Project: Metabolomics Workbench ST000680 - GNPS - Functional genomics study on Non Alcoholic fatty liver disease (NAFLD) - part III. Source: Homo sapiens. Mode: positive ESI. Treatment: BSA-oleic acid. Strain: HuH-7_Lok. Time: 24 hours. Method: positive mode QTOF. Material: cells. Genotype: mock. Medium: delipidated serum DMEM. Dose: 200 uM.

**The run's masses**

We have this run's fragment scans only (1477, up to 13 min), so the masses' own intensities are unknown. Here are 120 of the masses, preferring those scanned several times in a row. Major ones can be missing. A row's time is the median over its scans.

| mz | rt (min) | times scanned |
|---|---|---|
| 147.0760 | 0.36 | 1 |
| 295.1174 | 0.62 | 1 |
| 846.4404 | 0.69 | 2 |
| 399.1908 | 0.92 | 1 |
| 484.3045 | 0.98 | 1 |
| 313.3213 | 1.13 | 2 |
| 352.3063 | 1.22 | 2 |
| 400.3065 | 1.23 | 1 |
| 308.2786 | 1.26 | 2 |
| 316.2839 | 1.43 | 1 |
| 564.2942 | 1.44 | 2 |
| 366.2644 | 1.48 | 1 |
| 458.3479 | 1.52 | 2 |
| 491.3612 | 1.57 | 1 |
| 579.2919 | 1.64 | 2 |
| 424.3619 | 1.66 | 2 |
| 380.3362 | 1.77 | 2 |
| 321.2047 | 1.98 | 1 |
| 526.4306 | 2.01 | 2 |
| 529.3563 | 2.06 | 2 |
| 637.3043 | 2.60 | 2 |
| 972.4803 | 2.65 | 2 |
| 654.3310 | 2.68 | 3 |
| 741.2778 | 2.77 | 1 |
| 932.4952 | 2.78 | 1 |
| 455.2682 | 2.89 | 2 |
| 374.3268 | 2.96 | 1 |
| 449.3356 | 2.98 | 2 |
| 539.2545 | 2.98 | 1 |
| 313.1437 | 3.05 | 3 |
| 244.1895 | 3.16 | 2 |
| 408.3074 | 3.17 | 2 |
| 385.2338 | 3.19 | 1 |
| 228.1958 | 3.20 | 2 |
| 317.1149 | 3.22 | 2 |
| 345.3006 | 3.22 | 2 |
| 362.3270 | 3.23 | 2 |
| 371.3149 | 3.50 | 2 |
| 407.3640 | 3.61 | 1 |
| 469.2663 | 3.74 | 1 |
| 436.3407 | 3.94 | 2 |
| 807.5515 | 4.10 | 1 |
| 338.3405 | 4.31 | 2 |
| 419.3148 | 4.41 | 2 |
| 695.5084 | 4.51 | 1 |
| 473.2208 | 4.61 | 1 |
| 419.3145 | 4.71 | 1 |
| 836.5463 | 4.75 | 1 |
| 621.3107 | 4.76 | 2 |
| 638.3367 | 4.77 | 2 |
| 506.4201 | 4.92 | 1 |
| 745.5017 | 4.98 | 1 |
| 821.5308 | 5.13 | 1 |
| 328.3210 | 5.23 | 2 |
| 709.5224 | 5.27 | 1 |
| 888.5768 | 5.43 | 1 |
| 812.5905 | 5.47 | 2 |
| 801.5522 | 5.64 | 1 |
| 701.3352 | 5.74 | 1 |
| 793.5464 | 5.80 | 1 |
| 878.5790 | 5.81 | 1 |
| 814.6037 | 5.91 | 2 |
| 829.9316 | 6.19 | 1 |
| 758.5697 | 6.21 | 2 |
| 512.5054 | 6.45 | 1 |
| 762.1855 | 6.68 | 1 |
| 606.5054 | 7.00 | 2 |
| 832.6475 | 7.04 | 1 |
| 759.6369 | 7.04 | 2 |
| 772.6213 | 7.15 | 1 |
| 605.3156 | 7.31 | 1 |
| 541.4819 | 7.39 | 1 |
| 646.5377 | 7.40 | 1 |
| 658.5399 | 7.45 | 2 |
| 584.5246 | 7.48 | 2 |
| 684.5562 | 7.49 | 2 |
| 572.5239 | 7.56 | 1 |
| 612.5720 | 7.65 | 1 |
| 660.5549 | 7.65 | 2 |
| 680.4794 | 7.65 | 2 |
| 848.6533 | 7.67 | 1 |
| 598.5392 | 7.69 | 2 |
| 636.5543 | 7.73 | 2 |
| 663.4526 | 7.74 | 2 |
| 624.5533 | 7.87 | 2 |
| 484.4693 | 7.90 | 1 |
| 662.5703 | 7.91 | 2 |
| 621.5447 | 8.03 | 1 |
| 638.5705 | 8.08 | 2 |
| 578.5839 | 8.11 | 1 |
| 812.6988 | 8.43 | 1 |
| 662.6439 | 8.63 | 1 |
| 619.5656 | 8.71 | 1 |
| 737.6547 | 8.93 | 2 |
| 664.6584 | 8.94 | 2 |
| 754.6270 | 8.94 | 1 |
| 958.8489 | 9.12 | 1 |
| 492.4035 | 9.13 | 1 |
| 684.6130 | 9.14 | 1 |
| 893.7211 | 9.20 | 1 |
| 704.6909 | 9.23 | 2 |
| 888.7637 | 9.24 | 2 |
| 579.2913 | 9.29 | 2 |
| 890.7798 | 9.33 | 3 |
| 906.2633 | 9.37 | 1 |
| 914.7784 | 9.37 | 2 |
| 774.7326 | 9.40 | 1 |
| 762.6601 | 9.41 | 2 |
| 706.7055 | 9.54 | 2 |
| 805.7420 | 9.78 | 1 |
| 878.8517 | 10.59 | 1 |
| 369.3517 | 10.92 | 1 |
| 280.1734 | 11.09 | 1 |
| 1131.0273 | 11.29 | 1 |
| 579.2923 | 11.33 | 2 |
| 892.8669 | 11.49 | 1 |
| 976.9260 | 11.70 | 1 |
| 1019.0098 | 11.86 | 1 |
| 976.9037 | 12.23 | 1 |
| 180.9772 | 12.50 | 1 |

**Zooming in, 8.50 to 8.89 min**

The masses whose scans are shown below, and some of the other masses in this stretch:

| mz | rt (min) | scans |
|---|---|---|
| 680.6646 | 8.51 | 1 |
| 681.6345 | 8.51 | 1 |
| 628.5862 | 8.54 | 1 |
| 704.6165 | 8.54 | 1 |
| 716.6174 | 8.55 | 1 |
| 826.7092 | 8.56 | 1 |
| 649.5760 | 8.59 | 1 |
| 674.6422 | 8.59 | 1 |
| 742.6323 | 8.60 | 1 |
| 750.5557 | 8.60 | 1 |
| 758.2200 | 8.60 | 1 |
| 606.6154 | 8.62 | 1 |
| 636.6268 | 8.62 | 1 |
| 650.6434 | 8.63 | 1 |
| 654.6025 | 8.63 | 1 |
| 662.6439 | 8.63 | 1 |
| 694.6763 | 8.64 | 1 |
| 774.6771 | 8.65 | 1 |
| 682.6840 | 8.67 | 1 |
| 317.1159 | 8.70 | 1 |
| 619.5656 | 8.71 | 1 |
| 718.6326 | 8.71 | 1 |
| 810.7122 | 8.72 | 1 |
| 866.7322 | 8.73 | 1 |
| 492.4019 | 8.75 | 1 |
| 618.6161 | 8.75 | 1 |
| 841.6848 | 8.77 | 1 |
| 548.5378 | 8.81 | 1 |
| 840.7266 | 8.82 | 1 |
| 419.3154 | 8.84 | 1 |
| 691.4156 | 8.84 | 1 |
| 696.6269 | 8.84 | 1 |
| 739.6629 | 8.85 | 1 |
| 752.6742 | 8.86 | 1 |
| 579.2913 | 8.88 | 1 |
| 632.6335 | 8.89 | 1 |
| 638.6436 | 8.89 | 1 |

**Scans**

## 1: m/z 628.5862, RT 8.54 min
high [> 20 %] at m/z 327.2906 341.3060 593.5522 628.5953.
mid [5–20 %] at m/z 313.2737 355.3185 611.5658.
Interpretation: Lipid: DG 35:0 (C38H74O5, [M+NH4]+). Only the total of carbons and double bonds is known.
Peaks: 313.2737 C19H37O3+; 327.2906 C20H39O3+; 341.3060 C21H41O3+; 355.3185 C22H43O3+; 593.5522 C38H73O4+ loss of H2O + NH3

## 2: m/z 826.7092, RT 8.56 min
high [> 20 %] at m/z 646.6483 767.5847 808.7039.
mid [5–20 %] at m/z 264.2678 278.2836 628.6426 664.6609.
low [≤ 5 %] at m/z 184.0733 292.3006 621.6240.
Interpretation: C49H96NO8+; most likely C49H95NO8 as [M+H]+. No structure assigned. Confidence 0.98. Likely class: Sphingolipids.
Peaks: 264.2678 C18H34N+; 278.2836 C19H36N+; 292.3006 C20H38N+; 628.6426 C43H82NO+ loss of C6H14O7; 646.6483 C43H84NO2+ loss of C6H12O6; 664.6609 C43H86NO3+ loss of C6H10O5; 808.7039 C49H94NO7+ loss of H2O

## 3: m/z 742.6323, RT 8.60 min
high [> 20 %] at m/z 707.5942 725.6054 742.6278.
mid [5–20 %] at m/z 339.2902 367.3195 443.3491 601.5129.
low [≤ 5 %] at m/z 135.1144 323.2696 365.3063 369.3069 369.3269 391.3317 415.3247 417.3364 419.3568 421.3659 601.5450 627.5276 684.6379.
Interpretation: Losses from the precursor: NH3 to 725.6054, H2O + NH3 to 707.5942. No formula scored well. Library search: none.

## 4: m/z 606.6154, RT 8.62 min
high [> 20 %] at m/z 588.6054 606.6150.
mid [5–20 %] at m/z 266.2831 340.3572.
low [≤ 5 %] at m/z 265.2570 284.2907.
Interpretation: Composition C40H80NO2+; not identified further. Confidence 1.00. Likely class: Sphingolipids.
Peaks: 266.2831 C18H36N+; 340.3572 C22H46NO+; 588.6054 C40H78NO+ loss of H2O; 606.6150 precursor

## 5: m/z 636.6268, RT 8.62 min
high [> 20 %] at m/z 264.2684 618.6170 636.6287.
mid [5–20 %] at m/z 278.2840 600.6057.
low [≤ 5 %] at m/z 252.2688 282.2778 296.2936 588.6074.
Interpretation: C41H82NO3+; most likely C41H81NO3 as [M+H]+. No structure assigned. Confidence 0.99. Likely class: Sphingolipids.
Peaks: 264.2684 C18H34N+; 278.2840 C19H36N+; 282.2778 C18H36NO+; 600.6057 C41H78NO+ loss of 2 H2O; 618.6170 C41H80NO2+ loss of H2O; 636.6287 precursor

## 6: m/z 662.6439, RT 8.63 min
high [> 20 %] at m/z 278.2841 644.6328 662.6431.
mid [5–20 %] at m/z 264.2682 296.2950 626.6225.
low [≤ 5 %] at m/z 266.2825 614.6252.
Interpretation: A weak lead: Cer 43:2;O2, C43H83NO3, [M+H]+. Confidence 0.59.
Peaks: 264.2682 C18H34N+; 278.2841 C19H36N+; 296.2950 C19H38NO+; 626.6225 C43H80NO+ loss of 2 H2O; 644.6328 C43H82NO2+ loss of H2O; 662.6431 precursor

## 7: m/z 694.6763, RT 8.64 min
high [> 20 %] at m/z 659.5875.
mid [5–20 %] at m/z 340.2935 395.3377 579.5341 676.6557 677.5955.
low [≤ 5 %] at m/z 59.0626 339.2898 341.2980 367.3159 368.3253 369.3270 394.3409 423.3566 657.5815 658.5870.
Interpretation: Reads as inorganic or metal-containing ion. This scan alone may not settle the call. Confidence 0.76.

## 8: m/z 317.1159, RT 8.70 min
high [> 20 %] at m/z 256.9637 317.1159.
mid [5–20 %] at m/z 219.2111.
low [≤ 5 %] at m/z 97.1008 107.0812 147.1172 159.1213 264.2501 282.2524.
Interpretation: By mass alone: 147.1172 C11H15+, 107.0812 C3H11N2O2+. No formula scored well. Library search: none.

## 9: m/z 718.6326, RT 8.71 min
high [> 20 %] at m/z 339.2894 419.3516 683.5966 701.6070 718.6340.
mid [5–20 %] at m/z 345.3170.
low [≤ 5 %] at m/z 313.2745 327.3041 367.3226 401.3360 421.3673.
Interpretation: diacylglycerol; DG 18:1_24:3; C45H80O5; [M+NH4]+.
Peaks: 339.2894 C21H39O3+; 345.3170 C24H41O+; 419.3516 C27H47O3+; 683.5966 C45H79O4+ loss of H2O + NH3; 701.6070 C45H81O5+ loss of NH3; 718.6340 precursor

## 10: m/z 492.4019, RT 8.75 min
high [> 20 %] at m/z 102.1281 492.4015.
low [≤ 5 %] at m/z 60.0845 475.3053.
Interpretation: Ion formula probably C30H54NO4+. This scan alone may not settle the call. Confidence 0.77.

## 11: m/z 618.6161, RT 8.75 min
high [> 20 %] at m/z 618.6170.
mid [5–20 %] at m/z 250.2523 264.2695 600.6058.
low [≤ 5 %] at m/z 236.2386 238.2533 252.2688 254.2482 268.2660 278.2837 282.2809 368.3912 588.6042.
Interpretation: Lipid: Cer 41:1;O2 (C41H81NO3, [M+H-H2O]+).
Peaks: 236.2386 C16H30N+; 238.2533 C16H32N+; 250.2523 C17H32N+; 252.2688 C17H34N+; 264.2695 C18H34N+; 282.2809 C18H36NO+; 368.3912 C24H50NO+; 588.6042 C40H78NO+ loss of CH2O; 600.6058 C41H78NO+ loss of H2O; 618.6170 precursor

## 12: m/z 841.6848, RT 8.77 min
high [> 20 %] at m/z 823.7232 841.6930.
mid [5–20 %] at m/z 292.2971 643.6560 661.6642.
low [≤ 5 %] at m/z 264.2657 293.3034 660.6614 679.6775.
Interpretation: Ion formula probably C51H94NaO7+. This ion alone may not settle the call.

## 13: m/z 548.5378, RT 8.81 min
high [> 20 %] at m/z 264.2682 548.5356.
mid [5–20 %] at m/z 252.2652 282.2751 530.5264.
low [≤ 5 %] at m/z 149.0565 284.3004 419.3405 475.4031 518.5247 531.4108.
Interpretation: ceramide; Cer 18:1;O2/18:0; C36H71NO3; [M+H-H2O]+.
Peaks: 264.2682 C18H34N+; 530.5264 C36H68NO+ loss of H2O; 548.5356 precursor

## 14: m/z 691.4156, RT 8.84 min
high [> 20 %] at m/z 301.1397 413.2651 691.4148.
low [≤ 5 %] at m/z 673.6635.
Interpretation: Ion formula probably C40H60NaO8+. This scan alone may not settle the call. Confidence 0.90.
Peaks: 301.1397 C16H22NaO4+; 413.2651 C24H38NaO4+; 691.4148 precursor

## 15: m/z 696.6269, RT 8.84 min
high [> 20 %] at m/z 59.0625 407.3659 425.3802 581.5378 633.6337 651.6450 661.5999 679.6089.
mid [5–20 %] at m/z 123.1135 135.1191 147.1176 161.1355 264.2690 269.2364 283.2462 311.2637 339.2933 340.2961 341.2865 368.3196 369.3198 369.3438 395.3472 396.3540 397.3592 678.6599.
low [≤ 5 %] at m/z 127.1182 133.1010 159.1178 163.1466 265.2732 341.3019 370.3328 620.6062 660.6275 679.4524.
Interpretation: Composition C46H82NO3+; not identified further. This scan alone may not settle the call.

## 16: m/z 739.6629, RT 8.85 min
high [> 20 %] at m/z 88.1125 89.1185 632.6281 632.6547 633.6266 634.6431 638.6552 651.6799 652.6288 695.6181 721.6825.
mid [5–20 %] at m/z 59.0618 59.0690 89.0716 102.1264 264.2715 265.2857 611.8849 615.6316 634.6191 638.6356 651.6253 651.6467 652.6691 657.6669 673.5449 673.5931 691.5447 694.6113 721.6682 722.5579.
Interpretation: By mass alone: 89.0716 C3H9N2O+, 88.1125 C5H14N+. No formula scored well. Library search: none.

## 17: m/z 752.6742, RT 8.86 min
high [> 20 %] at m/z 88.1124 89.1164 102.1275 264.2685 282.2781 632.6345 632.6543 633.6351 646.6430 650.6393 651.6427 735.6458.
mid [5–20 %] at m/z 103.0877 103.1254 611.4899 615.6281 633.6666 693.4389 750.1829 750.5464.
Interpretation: Ion formula probably C46H90NO6+. Confidence 0.65.
Peaks: 88.1124 C5H14N+; 102.1275 C6H16N+; 264.2685 C18H34N+; 282.2781 C18H36NO+; 632.6345 C42H82NO2+ loss of C4H8O4; 735.6458 C46H87O6+ loss of NH3

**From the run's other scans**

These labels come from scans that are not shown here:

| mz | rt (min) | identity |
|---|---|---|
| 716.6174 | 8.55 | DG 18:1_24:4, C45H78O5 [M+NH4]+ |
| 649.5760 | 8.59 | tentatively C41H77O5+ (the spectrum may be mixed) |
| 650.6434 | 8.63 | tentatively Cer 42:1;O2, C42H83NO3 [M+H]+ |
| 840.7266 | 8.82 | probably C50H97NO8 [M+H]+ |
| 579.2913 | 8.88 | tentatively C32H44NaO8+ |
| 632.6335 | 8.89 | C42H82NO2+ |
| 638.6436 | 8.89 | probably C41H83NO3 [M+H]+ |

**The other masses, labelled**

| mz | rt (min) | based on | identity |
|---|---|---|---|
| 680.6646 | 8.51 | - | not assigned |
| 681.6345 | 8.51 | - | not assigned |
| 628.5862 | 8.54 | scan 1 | DG 35:0, C38H74O5 [M+NH4]+ |
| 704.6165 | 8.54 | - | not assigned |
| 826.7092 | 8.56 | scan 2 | probably C49H95NO8 [M+H]+ |
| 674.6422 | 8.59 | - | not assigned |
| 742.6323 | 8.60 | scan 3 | not assigned |
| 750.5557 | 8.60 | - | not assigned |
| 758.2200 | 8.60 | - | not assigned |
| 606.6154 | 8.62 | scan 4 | C40H80NO2+ |
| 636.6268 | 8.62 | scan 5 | probably C41H81NO3 [M+H]+ |
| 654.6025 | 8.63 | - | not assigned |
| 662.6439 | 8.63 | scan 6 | tentatively Cer 43:2;O2, C43H83NO3 [M+H]+ |
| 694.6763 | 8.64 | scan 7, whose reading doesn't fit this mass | not assigned |
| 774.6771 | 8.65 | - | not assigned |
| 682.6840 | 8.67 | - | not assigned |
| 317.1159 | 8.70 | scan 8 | not assigned |
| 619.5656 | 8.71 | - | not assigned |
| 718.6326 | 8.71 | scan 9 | DG 18:1_24:3, C45H80O5 [M+NH4]+ |
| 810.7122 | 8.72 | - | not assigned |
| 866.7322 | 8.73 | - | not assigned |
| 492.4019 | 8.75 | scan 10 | tentatively C30H54NO4+ |
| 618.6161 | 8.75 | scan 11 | Cer 41:1;O2, C41H81NO3 [M+H-H2O]+ |
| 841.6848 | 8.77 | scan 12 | tentatively C51H94NaO7+ |
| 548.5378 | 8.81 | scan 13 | Cer 18:1;O2/18:0, C36H71NO3 [M+H-H2O]+ |
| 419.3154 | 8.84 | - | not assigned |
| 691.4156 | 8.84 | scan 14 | tentatively C40H60NaO8+ |
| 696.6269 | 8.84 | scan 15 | probably C46H82NO3+ |
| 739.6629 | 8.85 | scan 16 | not assigned |
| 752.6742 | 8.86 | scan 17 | tentatively C46H90NO6+ |